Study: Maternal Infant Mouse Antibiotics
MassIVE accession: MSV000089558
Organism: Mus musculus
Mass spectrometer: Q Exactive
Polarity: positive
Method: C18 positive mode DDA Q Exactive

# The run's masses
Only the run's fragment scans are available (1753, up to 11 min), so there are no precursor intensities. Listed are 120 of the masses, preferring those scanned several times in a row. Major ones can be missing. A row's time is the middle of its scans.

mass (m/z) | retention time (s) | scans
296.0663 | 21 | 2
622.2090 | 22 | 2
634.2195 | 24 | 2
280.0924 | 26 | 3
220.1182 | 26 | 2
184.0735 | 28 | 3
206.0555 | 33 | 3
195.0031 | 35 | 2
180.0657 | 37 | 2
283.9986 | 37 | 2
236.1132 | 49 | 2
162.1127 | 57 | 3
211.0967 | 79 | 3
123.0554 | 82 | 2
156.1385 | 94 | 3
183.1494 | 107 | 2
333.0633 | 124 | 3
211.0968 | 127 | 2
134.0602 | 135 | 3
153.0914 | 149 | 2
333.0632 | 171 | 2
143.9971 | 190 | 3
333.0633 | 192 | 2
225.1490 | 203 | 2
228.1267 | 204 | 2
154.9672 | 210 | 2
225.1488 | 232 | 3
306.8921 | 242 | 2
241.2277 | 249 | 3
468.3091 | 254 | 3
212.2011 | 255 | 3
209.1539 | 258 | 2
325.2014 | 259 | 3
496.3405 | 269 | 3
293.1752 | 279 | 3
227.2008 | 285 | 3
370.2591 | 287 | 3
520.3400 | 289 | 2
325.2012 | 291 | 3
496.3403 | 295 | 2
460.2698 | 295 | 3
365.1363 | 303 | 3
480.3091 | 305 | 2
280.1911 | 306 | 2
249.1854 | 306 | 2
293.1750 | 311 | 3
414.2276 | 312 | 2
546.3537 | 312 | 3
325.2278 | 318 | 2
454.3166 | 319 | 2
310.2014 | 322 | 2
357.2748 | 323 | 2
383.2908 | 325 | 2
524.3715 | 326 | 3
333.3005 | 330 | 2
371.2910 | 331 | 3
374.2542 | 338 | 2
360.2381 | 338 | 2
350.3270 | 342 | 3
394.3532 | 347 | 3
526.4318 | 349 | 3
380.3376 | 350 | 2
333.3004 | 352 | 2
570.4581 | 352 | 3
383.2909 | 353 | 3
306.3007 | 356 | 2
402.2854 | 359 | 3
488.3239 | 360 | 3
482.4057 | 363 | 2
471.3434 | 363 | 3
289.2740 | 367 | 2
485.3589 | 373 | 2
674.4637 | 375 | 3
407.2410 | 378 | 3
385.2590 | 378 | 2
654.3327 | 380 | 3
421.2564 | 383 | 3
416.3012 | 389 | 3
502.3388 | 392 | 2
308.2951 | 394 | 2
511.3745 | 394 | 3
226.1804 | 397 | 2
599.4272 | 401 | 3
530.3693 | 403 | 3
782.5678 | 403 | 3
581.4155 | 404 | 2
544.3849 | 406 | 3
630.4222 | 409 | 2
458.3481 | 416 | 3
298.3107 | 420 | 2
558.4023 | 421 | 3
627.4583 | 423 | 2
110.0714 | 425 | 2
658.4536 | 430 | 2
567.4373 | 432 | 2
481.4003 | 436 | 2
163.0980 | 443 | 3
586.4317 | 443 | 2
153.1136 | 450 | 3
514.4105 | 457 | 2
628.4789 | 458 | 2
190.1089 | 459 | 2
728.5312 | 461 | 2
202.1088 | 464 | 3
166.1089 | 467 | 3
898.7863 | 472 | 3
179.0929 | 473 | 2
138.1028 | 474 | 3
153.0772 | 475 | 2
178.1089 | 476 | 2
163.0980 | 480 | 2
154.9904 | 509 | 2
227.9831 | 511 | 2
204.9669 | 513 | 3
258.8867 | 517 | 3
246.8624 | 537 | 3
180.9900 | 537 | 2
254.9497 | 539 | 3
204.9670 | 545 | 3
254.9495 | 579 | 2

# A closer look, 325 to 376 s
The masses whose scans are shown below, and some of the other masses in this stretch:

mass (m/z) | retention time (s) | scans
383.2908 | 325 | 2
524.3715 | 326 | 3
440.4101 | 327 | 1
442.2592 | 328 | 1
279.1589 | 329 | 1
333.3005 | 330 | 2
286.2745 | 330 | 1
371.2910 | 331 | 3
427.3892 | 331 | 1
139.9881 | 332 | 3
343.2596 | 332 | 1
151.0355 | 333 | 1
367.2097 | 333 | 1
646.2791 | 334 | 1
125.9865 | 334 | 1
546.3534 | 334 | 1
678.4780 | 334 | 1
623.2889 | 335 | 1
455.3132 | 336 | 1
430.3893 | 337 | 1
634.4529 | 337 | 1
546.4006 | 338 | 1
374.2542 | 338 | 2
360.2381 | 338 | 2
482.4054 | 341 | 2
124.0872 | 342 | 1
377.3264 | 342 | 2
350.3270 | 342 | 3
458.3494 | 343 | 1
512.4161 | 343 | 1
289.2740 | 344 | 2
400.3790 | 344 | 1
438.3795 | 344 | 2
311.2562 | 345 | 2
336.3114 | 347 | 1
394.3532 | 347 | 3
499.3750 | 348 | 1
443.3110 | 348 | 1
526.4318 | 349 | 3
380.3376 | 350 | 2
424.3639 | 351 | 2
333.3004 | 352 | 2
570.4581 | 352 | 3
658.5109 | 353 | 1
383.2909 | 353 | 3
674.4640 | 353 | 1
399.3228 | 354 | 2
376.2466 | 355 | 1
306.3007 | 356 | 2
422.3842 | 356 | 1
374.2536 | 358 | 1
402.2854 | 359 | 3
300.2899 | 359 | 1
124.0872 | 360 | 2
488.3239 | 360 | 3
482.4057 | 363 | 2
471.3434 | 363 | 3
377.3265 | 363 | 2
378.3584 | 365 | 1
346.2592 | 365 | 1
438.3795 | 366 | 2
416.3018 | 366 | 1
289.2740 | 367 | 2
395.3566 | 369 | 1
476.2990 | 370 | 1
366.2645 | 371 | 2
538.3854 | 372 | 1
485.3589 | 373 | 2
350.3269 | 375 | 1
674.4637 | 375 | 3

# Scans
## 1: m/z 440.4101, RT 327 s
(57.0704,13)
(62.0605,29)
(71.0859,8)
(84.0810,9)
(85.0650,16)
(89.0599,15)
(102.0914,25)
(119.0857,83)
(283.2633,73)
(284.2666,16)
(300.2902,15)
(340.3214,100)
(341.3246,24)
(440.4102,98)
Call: Ion C27H54NO3+, likely [M+H]+ of C27H53NO3; structure open.
Fragment ions: m/z 57.0704 C4H9+ | m/z 62.0605 C2H8NO+ | m/z 71.0859 C5H11+ | m/z 84.0810 C5H10N+ | m/z 85.0650 C5H9O+ | m/z 102.0914 C5H12NO+ | m/z 119.0857 C9H11+ | m/z 283.2633 C18H35O2+ (C9H19NO lost) | m/z 300.2902 C18H38NO2+ (C9H16O lost) | m/z 340.3214 C21H42NO2+ (C6H12O lost) | m/z 440.4102 C27H54NO3+ (precursor)

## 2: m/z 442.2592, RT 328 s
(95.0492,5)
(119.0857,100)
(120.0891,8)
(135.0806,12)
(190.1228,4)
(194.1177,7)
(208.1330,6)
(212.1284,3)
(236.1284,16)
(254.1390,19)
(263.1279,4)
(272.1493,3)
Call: Formula candidates: C26H36NO5+, score 0.87. Under C26H36NO5+: fragments: 263.1279 C15H19O4+, 254.1390 C13H20NO4+, 236.1284 C13H18NO3+, 208.1330 C12H18NO2+, 194.1177 C11H16NO2+, 135.0806 C9H11O+, 119.0857 C9H11+, 95.0492 C6H7O+.

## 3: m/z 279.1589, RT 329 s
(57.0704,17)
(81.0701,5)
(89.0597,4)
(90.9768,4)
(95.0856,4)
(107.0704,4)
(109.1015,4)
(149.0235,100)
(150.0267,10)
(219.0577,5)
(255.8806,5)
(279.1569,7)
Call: [M+H]+ of C16H22O4; a weak lead is Dibutyl phthalate, CCCCOC(=O)c1ccccc1C(=O)OCCCC or something close to it.
Fragment ions: m/z 57.0704 C4H9+ | m/z 81.0701 C6H9+ (C10H14O4 lost) | m/z 95.0856 C7H11+ (C9H12O4 lost) | m/z 109.1015 C8H13+ (C8H10O4 lost) | m/z 149.0235 C8H5O3+ (C8H18O lost) | m/z 279.1569 C16H23O4+ (precursor)

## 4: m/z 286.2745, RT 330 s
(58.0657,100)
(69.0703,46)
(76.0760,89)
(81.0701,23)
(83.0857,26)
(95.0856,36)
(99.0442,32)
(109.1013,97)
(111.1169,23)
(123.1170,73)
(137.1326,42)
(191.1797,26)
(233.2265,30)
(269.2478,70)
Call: [M+H]+ of C17H35NO2; a weak lead is Pentadecanoyl Ethanolamide, CCCCCCCCCCCCCCC(=O)NCCO or something close to it.
Fragment ions: m/z 58.0657 C3H8N+ | m/z 69.0703 C5H9+ | m/z 76.0760 C3H10NO+ | m/z 81.0701 C6H9+ | m/z 83.0857 C6H11+ | m/z 95.0856 C7H11+ | m/z 99.0442 C5H7O2+ | m/z 109.1013 C8H13+ | m/z 111.1169 C8H15+ (C9H21NO2 lost) | m/z 123.1170 C9H15+ | m/z 137.1326 C10H17+ | m/z 191.1797 C14H23+ | m/z 233.2265 C17H29+ (2 H2O + NH3 lost) | m/z 269.2478 C17H33O2+ (NH3 lost)

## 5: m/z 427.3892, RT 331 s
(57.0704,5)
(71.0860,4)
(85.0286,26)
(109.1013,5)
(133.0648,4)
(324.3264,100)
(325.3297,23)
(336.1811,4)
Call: Likely carboxymethyl-dimethyl-[3-(octadecanoylamino)propyl]azanium, CCCCCCCCCCCCCCCCCC(=O)NCCC[N+](C)(C)CC(=O)[O-] or a close isomer (C25H50N2O3, [M+H]+). Class: Carboxylic acids and derivatives.
Fragment ions: m/z 57.0704 C4H9+ | m/z 85.0286 C4H5O2+ | m/z 109.1013 C8H13+ | m/z 133.0648 C9H9O+ | m/z 324.3264 C21H42NO+ (C4H9NO2 lost)

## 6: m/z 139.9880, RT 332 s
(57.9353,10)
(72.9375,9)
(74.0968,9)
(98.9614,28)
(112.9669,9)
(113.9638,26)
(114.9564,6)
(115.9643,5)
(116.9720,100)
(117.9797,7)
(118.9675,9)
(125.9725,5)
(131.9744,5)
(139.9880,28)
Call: Reads as inorganic or metal-containing ion.

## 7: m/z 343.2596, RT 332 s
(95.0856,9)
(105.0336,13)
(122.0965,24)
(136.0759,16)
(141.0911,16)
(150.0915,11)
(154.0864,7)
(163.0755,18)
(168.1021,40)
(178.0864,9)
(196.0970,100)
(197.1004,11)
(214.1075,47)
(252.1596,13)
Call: Ion C18H35N2O4+, likely [M+NH4]+ of C18H31NO4; structure open.
Fragment ions: m/z 95.0856 C7H11+ | m/z 105.0336 C7H5O+ | m/z 122.0965 C8H12N+ | m/z 136.0759 C8H10NO+ | m/z 141.0911 C8H13O2+ | m/z 150.0915 C9H12NO+ | m/z 154.0864 C8H12NO2+ (C10H23NO2 lost) | m/z 163.0755 C10H11O2+ | m/z 168.1021 C9H14NO2+ (C9H21NO2 lost) | m/z 178.0864 C10H12NO2+ | m/z 214.1075 C10H16NO4+ (C8H19N lost)

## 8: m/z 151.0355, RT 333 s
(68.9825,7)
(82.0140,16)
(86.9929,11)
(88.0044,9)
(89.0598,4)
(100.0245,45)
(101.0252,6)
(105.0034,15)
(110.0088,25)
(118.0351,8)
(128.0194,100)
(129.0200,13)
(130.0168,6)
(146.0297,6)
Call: Reads as magnesium adduct ion (MgC5H7N2O2+).

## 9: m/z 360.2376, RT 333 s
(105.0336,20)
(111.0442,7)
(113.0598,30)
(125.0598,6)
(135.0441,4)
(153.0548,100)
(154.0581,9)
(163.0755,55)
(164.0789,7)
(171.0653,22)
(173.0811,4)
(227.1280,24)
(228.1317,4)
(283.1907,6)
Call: Ion C18H34NO6+, likely [M+NH4]+ of C18H30O6; structure open.
Fragment ions: m/z 105.0336 C7H5O+ | m/z 111.0442 C6H7O2+ | m/z 113.0598 C6H9O2+ | m/z 125.0598 C7H9O2+ | m/z 153.0548 C8H9O3+ | m/z 163.0755 C10H11O2+ | m/z 171.0653 C8H11O4+ (C10H23NO2 lost) | m/z 173.0811 C8H13O4+ (C10H21NO2 lost) | m/z 227.1280 C12H19O4+ (C6H15NO2 lost) | m/z 283.1907 C16H27O4+ (C2H7NO2 lost)

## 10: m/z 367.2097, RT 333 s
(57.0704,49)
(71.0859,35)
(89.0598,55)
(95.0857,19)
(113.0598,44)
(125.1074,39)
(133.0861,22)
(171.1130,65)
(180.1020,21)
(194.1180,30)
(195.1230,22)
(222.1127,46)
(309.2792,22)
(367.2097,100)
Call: Best ion formula, uncertain: C18H32NaO6+. This spectrum alone may not be enough to confirm it.
Fragment ions: m/z 57.0704 C4H9+ | m/z 71.0859 C5H11+ | m/z 89.0598 C4H9O2+ | m/z 95.0857 C7H11+ | m/z 113.0598 C6H9O2+ | m/z 133.0861 C6H13O3+ | m/z 195.1230 C8H19O5+ (C10H13NaO lost) | m/z 367.2097 C18H32NaO6+ (precursor)

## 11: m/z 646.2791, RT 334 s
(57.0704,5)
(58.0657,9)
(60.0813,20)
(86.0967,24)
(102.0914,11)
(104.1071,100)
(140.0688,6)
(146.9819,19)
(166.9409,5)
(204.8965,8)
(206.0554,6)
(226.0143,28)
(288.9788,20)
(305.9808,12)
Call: Low-mass fragments fit 104.1071 C5H14NO+, 102.0914 C5H12NO+, 86.0967 C5H12N+, 60.0813 C3H10N+. Commonly read as 104.1071 (choline), 86.0967 (leucine or isoleucine immonium), though other structures fit.

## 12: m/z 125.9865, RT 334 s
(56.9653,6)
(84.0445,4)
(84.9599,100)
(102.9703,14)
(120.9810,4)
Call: Reads as calcium adduct ion (CaC3H4NO2+).

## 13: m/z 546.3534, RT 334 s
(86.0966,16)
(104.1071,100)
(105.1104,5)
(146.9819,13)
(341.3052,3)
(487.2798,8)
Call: Ion C26H54NNaO7P+, likely [M+Na]+ of C26H54NO7P; structure open. Class: Glycerophospholipids.
Fragment ions: m/z 86.0966 C5H12N+ | m/z 104.1071 C5H14NO+ | m/z 146.9819 C2H5NaO4P+ | m/z 487.2798 C23H45NaO7P+ (C3H9N lost)

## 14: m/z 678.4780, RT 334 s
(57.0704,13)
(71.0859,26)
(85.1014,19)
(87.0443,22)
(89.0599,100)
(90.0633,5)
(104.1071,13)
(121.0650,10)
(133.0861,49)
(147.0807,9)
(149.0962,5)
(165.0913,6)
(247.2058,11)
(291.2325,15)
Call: Ion C35H68NO11+, likely [M+NH4]+ of C35H64O11; structure open.
Candidates for C35H64O11 [M+NH4]+, with the chance of each: CCCCCCCCCc1ccc(OCCOCCOCCOCCOCCOCCOCCOCCOCCOCCO)cc1 (29%) | CCCCCCC(C)(C)c1ccc(OCCOCCOCCOCCOCCOCCOCCOCCOCCOCCO)cc1 (14%) | CC(C)C(C)CC(C)(C)c1ccc(OCCOCCOCCOCCOCCOCCOCCOCCOCCOCCO)cc1 (6%) | CC(C)CCCCCCc1ccc(OCCOCCOCCOCCOCCOCCOCCOCCOCCOCCO)cc1 (3%) | other (48%)
Fragment ions: m/z 57.0704 C4H9+ | m/z 71.0859 C5H11+ | m/z 85.1014 C6H13+ | m/z 87.0443 C4H7O2+ | m/z 89.0599 C4H9O2+ | m/z 121.0650 C8H9O+ | m/z 133.0861 C6H13O3+ | m/z 147.0807 C10H11O+ | m/z 149.0962 C10H13O+ | m/z 165.0913 C10H13O2+ | m/z 247.2058 C17H27O+ | m/z 291.2325 C19H31O2+

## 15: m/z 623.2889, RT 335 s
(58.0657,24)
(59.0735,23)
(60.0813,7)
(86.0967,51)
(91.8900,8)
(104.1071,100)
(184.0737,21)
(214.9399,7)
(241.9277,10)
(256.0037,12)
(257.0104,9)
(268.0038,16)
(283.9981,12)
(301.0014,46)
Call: Low-mass fragments fit 104.1071 C5H14NO+, 86.0967 C5H12N+, 60.0813 C3H10N+, 58.0657 C3H8N+. Commonly read as 104.1071 (choline), though other structures fit.

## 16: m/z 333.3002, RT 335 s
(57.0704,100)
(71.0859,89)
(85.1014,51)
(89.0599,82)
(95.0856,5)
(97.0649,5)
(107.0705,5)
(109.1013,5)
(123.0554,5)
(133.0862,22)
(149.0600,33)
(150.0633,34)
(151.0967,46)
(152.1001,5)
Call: [M+H]+ of C19H40O4; a weak lead is 2-[2-(2-tridecoxyethoxy)ethoxy]ethanol, CCCCCCCCCCCCCOCCOCCOCCO or something close to it. Class: Organooxygen compounds.
Fragment ions: m/z 57.0704 C4H9+ | m/z 71.0859 C5H11+ | m/z 85.1014 C6H13+ | m/z 95.0856 C7H11+ | m/z 97.0649 C6H9O+ | m/z 107.0705 C4H11O3+ | m/z 109.1013 C8H13+ | m/z 151.0967 C6H15O4+ (C13H26 lost)

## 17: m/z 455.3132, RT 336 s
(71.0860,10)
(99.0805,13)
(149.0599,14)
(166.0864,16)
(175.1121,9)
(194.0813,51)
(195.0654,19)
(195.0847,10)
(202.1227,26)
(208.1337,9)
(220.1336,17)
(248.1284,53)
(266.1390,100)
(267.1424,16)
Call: Composition C27H44NaO4+; not identified further. This ion alone may not settle the call. Some main peaks are unassigned, so the spectrum may be mixed.

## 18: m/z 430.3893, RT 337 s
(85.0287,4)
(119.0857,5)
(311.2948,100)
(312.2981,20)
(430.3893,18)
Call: [M]+ of C25H52NO4; a weak lead is bis(2-hydroxyethyl)-methyl-(2-octadecanoyloxyethyl)azanium, CCCCCCCCCCCCCCCCCC(=O)OCC[N+](C)(CCO)CCO or something close to it.
Fragment ions: m/z 119.0857 C9H11+ | m/z 311.2948 C20H39O2+ (C5H13NO2 lost) | m/z 430.3893 C25H52NO4+ (precursor)

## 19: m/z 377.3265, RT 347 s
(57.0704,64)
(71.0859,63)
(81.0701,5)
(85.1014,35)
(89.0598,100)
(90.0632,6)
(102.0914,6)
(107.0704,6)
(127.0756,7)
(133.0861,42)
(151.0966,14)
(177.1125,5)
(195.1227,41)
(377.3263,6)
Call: Composition C21H45O5+; not identified further. Class: Organooxygen compounds.
Fragment ions: m/z 57.0704 C4H9+ | m/z 71.0859 C5H11+ | m/z 81.0701 C6H9+ | m/z 85.1014 C6H13+ | m/z 107.0704 C4H11O3+ | m/z 127.0756 C7H11O2+ | m/z 151.0966 C6H15O4+ | m/z 195.1227 C8H19O5+ (C13H26 lost) | m/z 377.3263 C21H45O5+ (precursor)

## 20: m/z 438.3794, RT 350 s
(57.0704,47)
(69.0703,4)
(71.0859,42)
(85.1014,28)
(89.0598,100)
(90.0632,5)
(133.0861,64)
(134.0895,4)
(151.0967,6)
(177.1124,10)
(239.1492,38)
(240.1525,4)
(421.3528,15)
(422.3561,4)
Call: Ion C23H52NO6+, likely [M+NH4]+ of C23H48O6; structure open. Class: Organooxygen compounds.
Fragment ions: m/z 57.0704 C4H9+ | m/z 71.0859 C5H11+ | m/z 85.1014 C6H13+ | m/z 151.0967 C6H15O4+ | m/z 239.1492 C10H23O6+ (C13H29N lost) | m/z 421.3528 C23H49O6+ (NH3 lost)

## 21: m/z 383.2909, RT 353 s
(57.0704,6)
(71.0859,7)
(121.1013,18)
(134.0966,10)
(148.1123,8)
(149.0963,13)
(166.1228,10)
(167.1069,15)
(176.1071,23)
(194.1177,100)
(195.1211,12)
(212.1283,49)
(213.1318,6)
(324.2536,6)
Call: Ion C21H39N2O4+, likely [M+NH4]+ of C21H35NO4; structure open.
Fragment ions: m/z 57.0704 C4H9+ | m/z 71.0859 C5H11+ | m/z 121.1013 C9H13+ | m/z 134.0966 C9H12N+ | m/z 148.1123 C10H14N+ | m/z 149.0963 C10H13O+ | m/z 166.1228 C10H16NO+ | m/z 167.1069 C10H15O2+ | m/z 176.1071 C11H14NO+ | m/z 194.1177 C11H16NO2+ (C10H23NO2 lost) | m/z 212.1283 C11H18NO3+ (C10H21NO lost) | m/z 324.2536 C19H34NO3+ (C2H5NO lost)

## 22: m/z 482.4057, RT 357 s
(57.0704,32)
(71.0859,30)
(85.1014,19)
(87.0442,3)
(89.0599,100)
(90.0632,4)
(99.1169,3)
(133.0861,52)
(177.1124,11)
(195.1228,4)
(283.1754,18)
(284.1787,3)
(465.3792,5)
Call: Ion C25H56NO7+, likely [M+NH4]+ of C25H52O7; structure open. Class: Organooxygen compounds.
Fragment ions: m/z 57.0704 C4H9+ | m/z 71.0859 C5H11+ | m/z 85.1014 C6H13+ | m/z 283.1754 C12H27O7+ (C13H29N lost) | m/z 465.3792 C25H53O7+ (NH3 lost)

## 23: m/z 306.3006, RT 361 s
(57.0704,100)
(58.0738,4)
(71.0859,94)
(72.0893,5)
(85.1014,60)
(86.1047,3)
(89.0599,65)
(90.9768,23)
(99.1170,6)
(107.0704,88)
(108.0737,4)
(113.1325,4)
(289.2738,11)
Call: Ion C17H40NO3+, likely [M+NH4]+ of C17H36O3; structure open.
Candidates for C17H36O3 [M+NH4]+, with the chance of each: 2-(2-tridecoxyethoxy)ethanol, CCCCCCCCCCCCCOCCOCCO (17%) | other (83%)
Fragment ions: m/z 57.0704 C4H9+ | m/z 71.0859 C5H11+ | m/z 85.1014 C6H13+ | m/z 99.1170 C7H15+ | m/z 107.0704 C4H11O3+ (C13H29N lost) | m/z 289.2738 C17H37O3+ (NH3 lost)

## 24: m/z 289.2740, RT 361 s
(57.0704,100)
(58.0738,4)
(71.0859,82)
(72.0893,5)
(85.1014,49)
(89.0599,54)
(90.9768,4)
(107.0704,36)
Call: Ion C17H37O3+, likely [M+H]+ of C17H36O3; structure open. Class: Organooxygen compounds.
Candidates for C17H36O3 [M+H]+, with the chance of each: 2-(2-tridecoxyethoxy)ethanol, CCCCCCCCCCCCCOCCOCCO (27%) | other (73%)
Fragment ions: m/z 57.0704 C4H9+ | m/z 71.0859 C5H11+ | m/z 85.1014 C6H13+ | m/z 107.0704 C4H11O3+ (C13H26 lost)

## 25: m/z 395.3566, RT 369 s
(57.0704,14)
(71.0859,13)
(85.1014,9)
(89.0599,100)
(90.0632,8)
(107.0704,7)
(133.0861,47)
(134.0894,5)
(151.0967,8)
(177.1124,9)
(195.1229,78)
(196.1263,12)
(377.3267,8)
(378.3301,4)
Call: Ion C21H48NO5+, likely [M+NH4]+ of C21H44O5; structure open. Class: Organooxygen compounds. What was isolated is the M+1 isotope of that ion.

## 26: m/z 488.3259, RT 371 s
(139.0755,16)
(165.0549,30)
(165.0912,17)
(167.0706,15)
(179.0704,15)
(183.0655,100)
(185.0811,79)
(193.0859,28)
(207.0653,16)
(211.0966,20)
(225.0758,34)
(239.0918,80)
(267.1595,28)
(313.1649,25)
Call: [M+NH4]+ of C22H46O8S; a weak lead is CCCCCCCCCCCCCCOCCOCCOCCOCCOS(=O)(=O)O or something close to it. Class: Organic sulfuric acids and derivatives. This scan alone may not settle the call.
Fragment ions: m/z 139.0755 C8H11O2+ | m/z 165.0549 C9H9O3+ | m/z 165.0912 C10H13O2+ | m/z 167.0706 C9H11O3+ | m/z 179.0704 C10H11O3+ | m/z 183.0655 C9H11O4+ | m/z 185.0811 C9H13O4+ | m/z 193.0859 C11H13O3+ | m/z 211.0966 C11H15O4+ | m/z 267.1595 C15H23O4+

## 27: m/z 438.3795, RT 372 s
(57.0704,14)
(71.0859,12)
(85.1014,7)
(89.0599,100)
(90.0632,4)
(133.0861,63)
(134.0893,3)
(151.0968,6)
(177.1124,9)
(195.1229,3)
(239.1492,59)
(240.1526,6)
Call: Ion C23H52NO6+, likely [M+NH4]+ of C23H48O6; structure open. Class: Organooxygen compounds.
Candidates for C23H48O6 [M+NH4]+, with the chance of each: 2-[2-[2-[2-(2-tridecoxyethoxy)ethoxy]ethoxy]ethoxy]ethanol, CCCCCCCCCCCCCOCCOCCOCCOCCOCCO (13%) | CCCCCCCCCCCC(C)OCCOCCOCCOCCOCCO (in silico) (8%) | CCCCCCCC(CCCCC)OCCOCCOCCOCCOCCO (3%) | other (76%)
Fragment ions: m/z 57.0704 C4H9+ | m/z 71.0859 C5H11+ | m/z 85.1014 C6H13+ | m/z 151.0968 C6H15O4+ | m/z 239.1492 C10H23O6+ (C13H29N lost)

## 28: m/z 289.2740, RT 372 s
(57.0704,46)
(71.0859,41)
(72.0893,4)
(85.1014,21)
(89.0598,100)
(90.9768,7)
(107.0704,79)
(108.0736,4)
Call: Ion C17H37O3+, likely [M+H]+ of C17H36O3; structure open.
Candidates for C17H36O3 [M+H]+, with the chance of each: 2-(2-tridecoxyethoxy)ethanol, CCCCCCCCCCCCCOCCOCCO (27%) | other (73%)
Fragment ions: m/z 57.0704 C4H9+ | m/z 71.0859 C5H11+ | m/z 85.1014 C6H13+ | m/z 107.0704 C4H11O3+ (C13H26 lost)

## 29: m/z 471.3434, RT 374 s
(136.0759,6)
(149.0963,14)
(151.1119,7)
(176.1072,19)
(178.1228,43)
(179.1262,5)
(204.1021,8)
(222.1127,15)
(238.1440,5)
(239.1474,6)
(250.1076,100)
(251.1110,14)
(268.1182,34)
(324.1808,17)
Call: Best ion formula, uncertain: C28H48NaO4+. This scan alone may not settle the call. Some main peaks are unassigned, so the spectrum may be mixed.

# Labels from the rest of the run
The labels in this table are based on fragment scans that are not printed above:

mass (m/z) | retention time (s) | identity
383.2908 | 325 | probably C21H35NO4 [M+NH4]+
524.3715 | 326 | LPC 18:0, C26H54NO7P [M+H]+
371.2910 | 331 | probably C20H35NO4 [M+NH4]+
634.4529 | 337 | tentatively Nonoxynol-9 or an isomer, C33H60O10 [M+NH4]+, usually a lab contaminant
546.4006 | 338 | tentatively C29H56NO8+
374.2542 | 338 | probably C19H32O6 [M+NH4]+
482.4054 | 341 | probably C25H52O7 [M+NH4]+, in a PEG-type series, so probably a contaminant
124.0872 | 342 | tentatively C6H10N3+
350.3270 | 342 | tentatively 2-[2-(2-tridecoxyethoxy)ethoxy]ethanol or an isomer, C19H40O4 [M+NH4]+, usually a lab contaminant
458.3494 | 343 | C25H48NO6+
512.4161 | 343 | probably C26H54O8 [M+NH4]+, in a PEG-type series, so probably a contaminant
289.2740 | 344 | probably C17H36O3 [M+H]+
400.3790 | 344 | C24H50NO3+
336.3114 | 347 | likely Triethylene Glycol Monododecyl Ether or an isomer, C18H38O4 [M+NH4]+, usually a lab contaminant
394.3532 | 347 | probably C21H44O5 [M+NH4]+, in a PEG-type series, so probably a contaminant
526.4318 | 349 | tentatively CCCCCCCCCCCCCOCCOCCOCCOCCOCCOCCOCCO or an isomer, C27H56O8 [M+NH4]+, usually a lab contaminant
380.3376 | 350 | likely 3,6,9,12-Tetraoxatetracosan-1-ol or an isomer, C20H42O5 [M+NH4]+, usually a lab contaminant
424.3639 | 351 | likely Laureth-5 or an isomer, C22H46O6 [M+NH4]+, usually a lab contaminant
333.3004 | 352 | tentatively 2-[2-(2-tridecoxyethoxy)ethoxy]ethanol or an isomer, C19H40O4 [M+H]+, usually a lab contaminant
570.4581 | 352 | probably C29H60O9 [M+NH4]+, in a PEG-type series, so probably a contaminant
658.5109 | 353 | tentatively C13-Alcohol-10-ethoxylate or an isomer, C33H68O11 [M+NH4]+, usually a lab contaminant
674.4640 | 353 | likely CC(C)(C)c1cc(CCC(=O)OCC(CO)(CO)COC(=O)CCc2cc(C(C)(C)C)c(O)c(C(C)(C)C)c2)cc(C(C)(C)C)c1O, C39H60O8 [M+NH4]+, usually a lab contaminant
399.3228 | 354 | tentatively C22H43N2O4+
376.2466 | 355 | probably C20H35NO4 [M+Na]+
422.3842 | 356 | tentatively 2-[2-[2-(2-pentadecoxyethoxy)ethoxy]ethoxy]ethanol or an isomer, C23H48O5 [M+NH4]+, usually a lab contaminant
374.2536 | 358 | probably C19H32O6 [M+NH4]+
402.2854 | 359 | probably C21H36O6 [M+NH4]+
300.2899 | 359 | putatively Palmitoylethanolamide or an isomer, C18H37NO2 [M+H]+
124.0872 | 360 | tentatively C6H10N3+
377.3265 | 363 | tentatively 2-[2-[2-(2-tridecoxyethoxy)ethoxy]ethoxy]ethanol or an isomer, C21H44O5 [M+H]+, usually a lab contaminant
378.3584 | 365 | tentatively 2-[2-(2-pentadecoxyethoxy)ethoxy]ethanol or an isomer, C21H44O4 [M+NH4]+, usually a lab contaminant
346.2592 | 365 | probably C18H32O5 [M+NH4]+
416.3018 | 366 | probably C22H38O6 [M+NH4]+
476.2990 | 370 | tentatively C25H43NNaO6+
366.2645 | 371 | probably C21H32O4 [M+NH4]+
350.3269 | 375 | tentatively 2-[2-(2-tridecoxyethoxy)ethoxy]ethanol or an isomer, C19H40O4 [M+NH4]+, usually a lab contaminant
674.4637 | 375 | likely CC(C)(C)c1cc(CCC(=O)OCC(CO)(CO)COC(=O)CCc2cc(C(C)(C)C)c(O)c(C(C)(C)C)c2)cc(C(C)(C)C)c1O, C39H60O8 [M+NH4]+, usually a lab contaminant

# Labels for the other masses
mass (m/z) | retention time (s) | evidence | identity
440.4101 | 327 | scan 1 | probably C27H53NO3 [M+H]+
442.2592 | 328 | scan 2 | unknown
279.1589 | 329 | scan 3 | tentatively Dibutyl phthalate or an isomer, C16H22O4 [M+H]+, usually a lab contaminant
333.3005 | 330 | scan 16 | tentatively 2-[2-(2-tridecoxyethoxy)ethoxy]ethanol or an isomer, C19H40O4 [M+H]+, usually a lab contaminant
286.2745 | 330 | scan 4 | tentatively Pentadecanoyl Ethanolamide or an isomer, C17H35NO2 [M+H]+
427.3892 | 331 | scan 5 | likely carboxymethyl-dimethyl-[3-(octadecanoylamino)propyl]azanium or an isomer, C25H50N2O3 [M+H]+, usually a lab contaminant
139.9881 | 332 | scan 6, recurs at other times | probably an inorganic or metal-containing ion (perhaps background, or a peak's tail)
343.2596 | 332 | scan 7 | probably C18H31NO4 [M+NH4]+
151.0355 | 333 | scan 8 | probably a magnesium adduct ion
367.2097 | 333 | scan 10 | tentatively C18H32NaO6+
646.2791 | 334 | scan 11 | unknown
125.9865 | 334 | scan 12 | probably a calcium adduct ion
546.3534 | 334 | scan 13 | probably C26H54NO7P [M+Na]+
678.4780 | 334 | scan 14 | probably C35H64O11 [M+NH4]+
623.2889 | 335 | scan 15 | unknown
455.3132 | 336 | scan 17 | probably C27H44NaO4+ (the spectrum may be mixed)
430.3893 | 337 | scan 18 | tentatively bis(2-hydroxyethyl)-methyl-(2-octadecanoyloxyethyl)azanium or an isomer, C25H52NO4 [M]+, usually a lab contaminant
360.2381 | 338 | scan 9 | probably C18H30O6 [M+NH4]+
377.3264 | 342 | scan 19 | C21H45O5+
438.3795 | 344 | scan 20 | probably C23H48O6 [M+NH4]+, in a PEG-type series, so probably a contaminant
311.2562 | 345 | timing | probably [M+Na]+ of the molecule that gives 289.2740 (C17H36O3)
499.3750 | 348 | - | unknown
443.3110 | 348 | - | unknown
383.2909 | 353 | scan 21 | probably C21H35NO4 [M+NH4]+
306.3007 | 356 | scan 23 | probably C17H36O3 [M+NH4]+, in a PEG-type series, so probably a contaminant
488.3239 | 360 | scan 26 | tentatively CCCCCCCCCCCCCCOCCOCCOCCOCCOS(=O)(=O)O or an isomer, C22H46O8S [M+NH4]+, usually a lab contaminant
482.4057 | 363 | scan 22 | probably C25H52O7 [M+NH4]+, in a PEG-type series, so probably a contaminant
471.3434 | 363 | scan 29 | tentatively C28H48NaO4+ (the spectrum may be mixed)
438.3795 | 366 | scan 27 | probably C23H48O6 [M+NH4]+, in a PEG-type series, so probably a contaminant
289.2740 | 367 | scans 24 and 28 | probably C17H36O3 [M+H]+
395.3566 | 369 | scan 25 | perhaps an isotope peak of C21H48NO5+
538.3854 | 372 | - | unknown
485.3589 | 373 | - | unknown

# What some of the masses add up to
- At 344 s, 2 masses probably come from one molecule, C17H36O3: 289.2740 [M+H]+ and 311.2562 [M+Na]+.